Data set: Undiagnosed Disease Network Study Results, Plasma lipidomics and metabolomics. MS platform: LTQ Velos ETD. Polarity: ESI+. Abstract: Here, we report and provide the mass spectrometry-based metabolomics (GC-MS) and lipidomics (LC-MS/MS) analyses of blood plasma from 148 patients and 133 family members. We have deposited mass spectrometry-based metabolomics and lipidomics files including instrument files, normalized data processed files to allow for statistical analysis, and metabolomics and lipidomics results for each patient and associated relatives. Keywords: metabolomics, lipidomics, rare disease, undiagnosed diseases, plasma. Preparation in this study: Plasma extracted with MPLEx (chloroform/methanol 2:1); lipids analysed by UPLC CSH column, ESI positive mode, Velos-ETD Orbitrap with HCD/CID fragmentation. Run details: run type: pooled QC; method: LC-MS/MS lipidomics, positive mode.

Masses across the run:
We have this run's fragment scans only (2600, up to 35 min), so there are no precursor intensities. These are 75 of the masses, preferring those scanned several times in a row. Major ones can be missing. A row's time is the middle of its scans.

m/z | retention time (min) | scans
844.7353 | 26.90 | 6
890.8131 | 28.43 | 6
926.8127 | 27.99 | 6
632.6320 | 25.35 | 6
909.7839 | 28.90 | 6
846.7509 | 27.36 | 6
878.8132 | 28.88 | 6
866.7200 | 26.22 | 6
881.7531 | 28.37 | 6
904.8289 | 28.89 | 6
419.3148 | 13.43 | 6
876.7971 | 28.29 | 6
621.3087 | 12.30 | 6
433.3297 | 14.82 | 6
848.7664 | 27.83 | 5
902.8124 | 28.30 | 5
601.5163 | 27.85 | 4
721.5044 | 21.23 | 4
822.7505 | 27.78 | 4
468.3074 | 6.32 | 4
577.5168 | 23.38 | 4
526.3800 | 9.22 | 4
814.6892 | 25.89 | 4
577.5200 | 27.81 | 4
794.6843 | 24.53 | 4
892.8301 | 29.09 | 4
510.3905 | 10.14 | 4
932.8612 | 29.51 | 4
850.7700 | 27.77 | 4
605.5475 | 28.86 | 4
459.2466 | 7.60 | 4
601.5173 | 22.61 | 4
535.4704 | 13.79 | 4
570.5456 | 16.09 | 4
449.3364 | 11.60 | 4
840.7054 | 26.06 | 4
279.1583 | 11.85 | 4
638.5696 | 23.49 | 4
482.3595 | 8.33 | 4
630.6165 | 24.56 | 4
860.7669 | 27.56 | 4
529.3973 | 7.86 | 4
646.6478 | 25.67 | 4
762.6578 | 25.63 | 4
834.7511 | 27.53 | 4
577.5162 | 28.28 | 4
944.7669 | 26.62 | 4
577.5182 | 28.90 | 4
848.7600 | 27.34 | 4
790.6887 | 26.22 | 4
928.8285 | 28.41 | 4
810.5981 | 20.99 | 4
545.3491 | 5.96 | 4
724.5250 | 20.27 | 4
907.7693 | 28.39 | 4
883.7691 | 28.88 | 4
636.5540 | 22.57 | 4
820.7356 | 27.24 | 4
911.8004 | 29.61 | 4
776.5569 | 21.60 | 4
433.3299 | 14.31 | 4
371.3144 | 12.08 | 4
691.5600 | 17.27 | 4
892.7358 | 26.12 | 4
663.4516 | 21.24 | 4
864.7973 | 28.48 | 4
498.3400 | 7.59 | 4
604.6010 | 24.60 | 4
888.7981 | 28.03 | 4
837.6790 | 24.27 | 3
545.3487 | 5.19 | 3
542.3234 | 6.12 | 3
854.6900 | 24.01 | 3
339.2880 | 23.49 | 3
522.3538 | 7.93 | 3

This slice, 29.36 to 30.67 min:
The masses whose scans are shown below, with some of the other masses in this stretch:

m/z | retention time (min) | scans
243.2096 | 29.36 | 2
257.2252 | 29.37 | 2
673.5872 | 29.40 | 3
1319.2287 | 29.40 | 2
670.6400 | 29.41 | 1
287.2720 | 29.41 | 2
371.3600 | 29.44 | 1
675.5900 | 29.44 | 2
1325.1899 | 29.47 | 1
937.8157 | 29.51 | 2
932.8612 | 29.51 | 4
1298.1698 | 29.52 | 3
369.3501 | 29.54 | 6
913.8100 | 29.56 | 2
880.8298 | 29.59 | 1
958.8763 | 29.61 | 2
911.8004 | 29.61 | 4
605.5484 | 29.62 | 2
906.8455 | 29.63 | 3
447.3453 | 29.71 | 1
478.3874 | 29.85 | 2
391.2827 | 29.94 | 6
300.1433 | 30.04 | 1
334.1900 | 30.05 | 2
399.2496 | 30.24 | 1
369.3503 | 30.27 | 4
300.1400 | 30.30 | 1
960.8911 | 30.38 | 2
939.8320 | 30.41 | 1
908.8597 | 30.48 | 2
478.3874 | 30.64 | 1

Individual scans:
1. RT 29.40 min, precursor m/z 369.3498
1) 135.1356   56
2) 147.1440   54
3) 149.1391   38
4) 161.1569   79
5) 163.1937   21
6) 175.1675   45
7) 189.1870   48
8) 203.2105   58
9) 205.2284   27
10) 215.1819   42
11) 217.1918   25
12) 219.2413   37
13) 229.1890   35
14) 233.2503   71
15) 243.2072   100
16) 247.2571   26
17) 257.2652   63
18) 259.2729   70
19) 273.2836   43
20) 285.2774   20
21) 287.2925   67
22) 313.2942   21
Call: Tentative composition C27H45+. A better scan would help confirm this. Much of the strong signal is not assigned to this ion.

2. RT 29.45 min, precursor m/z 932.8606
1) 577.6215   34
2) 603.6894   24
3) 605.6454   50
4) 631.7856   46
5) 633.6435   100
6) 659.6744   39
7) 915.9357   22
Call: Tentative composition C59H114NO6+. A better scan would help confirm this.

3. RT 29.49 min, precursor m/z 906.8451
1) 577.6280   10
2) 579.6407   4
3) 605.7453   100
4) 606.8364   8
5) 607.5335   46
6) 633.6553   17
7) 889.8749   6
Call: Tentative composition C57H112NO6+.

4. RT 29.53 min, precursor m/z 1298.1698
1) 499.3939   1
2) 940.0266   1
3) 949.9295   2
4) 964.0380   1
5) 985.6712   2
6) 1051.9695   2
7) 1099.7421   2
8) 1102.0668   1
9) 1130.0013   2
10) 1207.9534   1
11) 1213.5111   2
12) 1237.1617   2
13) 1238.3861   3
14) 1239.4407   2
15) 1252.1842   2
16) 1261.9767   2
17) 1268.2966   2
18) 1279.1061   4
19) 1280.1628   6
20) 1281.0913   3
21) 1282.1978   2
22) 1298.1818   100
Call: Losses from the precursor: H2O to 1280.1628. Ion formula C90H153O4+; adduct and structure open. This ion alone may not settle the call.

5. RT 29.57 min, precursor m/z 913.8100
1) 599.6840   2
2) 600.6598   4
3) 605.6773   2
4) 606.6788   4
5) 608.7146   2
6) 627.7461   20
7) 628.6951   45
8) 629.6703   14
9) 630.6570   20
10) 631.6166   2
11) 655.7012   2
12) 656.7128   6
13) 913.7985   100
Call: Tentative composition C57H108NaO6+. What was isolated is the M+2 isotope of that ion.

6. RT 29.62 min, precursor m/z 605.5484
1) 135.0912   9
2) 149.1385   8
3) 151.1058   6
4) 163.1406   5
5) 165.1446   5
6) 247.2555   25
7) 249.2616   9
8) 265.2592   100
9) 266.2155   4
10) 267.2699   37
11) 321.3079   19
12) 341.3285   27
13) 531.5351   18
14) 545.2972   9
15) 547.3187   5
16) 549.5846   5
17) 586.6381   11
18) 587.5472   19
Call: Ion formula C39H73O4+; adduct and structure open. A better scan would help confirm this.

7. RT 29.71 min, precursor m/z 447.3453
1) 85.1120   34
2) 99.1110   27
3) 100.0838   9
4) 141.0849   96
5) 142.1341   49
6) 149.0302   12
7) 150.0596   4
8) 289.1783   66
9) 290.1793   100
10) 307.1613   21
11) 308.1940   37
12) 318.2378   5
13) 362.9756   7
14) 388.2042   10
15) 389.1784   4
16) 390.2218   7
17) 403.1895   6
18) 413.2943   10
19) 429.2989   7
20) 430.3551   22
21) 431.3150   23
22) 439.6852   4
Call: Tentative composition C28H47O4+. Much of the strong signal is not assigned to this ion.

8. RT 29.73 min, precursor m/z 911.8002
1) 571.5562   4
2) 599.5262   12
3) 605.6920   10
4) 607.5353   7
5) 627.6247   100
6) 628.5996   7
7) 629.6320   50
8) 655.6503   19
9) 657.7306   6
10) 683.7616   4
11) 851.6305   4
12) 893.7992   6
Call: C57H108NaO6+; most likely C57H108O6 as [M+Na]+. No structure assigned. (p = 0.81) Likely class: Glycerolipids. A better scan would help confirm this.

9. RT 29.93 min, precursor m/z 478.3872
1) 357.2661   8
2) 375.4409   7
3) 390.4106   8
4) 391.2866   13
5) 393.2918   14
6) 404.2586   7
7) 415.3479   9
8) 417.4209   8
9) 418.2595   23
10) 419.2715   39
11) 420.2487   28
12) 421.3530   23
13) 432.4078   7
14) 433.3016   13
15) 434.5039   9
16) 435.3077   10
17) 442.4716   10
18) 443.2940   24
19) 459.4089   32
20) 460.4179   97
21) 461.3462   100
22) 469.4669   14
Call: Tentative composition C29H52NO4+. A better scan would help confirm this.

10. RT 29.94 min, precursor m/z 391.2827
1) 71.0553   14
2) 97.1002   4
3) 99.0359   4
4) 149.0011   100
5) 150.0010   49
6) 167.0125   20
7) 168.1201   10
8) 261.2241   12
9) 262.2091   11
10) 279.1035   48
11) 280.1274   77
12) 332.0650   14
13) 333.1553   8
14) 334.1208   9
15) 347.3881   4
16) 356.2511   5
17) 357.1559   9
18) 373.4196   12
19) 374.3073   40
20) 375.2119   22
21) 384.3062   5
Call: Tentative composition C24H39O4+. Much of the strong signal is not assigned to this ion.

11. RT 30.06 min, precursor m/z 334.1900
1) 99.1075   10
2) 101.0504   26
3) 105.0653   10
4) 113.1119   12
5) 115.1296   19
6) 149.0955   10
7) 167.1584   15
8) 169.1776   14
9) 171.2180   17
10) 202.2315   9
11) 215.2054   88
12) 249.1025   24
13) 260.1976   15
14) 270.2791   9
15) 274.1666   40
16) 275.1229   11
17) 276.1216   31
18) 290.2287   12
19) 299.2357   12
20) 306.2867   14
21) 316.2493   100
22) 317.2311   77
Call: Fragments with one fitting formula: 105.0653 C3H9N2O2+.

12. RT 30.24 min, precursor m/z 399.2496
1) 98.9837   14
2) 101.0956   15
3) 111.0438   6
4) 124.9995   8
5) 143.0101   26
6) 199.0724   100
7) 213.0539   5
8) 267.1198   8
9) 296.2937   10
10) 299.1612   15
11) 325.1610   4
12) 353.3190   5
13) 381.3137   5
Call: [M+H]+ of C18H39O7P, probably Tri(butoxyethyl)phosphate, CCCCOCCOP(=O)(OCCOCCCC)OCCOCCCC. (p = 0.89). Likely class: Organic phosphoric acids and derivatives.
Possible structures for C18H39O7P [M+H]+ (probability): Tri(butoxyethyl)phosphate, CCCCOCCOP(=O)(OCCOCCCC)OCCOCCCC, p=0.89 | something else, p=0.11

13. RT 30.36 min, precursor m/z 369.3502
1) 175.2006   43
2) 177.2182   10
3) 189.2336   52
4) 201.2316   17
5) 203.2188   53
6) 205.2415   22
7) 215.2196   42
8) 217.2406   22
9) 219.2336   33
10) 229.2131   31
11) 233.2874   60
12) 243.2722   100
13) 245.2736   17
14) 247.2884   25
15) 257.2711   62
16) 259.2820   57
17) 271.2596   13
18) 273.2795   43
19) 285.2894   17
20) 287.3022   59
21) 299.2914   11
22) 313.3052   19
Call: Ion formula C27H45+; adduct and structure open. A better scan would help confirm this. Much of the strong signal is not assigned to this ion.

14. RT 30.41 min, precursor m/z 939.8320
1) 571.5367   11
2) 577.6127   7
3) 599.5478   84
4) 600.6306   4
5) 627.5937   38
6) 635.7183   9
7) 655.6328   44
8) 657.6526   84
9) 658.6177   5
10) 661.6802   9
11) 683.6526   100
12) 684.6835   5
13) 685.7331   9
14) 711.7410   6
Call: C59H112NaO6+; most likely C59H112O6 as [M+Na]+. No structure assigned. (p = 0.90) Likely class: Glycerolipids. A better scan would help confirm this.

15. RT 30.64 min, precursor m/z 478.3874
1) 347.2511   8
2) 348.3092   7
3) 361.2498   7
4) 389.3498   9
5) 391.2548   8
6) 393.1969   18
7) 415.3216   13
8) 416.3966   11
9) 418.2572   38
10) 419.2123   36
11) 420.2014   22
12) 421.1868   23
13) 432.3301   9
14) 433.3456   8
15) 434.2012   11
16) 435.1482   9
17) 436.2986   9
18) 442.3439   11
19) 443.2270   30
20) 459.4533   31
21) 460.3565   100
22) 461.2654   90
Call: Tentative composition C29H52NO4+. A better scan would help confirm this.

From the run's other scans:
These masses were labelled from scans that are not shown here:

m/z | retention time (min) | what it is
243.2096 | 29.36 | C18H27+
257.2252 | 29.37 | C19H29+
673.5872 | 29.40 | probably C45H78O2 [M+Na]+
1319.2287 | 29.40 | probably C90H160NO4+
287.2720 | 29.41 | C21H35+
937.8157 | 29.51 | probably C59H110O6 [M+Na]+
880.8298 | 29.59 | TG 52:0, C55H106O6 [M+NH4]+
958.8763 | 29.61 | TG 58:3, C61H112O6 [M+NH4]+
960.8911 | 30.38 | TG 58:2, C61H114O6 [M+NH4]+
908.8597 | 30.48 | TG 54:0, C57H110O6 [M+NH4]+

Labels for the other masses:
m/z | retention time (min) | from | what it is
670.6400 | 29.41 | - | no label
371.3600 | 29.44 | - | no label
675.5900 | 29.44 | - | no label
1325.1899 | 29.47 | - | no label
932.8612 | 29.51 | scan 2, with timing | probably [M+NH4]+ of the molecule that gives 937.8157 (C59H110O6)
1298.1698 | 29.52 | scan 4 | probably C90H153O4+
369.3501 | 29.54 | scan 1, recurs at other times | tentatively C27H45+ (the spectrum may be mixed) (perhaps background, or a peak's tail)
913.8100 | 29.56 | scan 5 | perhaps an isotope peak of C57H108NaO6+
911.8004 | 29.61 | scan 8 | probably C57H108O6 [M+Na]+
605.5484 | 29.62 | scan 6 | probably C39H73O4+
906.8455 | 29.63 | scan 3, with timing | probably [M+NH4]+ of the molecule that gives 911.8004 (C57H108O6)
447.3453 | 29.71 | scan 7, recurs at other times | tentatively C28H47O4+ (the spectrum may be mixed) (perhaps background, or a peak's tail)
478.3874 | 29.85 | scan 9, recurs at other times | tentatively C29H52NO4+ (perhaps background, or a peak's tail)
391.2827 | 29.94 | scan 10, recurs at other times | tentatively C24H39O4+ (the spectrum may be mixed) (perhaps background, or a peak's tail)
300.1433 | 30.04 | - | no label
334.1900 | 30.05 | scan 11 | no label
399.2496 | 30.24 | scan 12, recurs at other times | likely Tri(butoxyethyl)phosphate, C18H39O7P [M+H]+, usually a lab contaminant (perhaps background, or a peak's tail)
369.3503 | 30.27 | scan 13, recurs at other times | probably C27H45+ (the spectrum may be mixed) (perhaps background, or a peak's tail)
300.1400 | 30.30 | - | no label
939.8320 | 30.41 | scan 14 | probably C59H112O6 [M+Na]+
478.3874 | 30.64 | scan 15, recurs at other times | tentatively C29H52NO4+ (perhaps background, or a peak's tail)

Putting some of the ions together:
- At 29.51 min, 2 masses probably come from one molecule, C59H110O6: 937.8157 [M+Na]+ and 932.8612 [M+NH4]+.
- At 29.61 min, 2 masses probably come from one molecule, C57H108O6: 911.8004 [M+Na]+ and 906.8455 [M+NH4]+.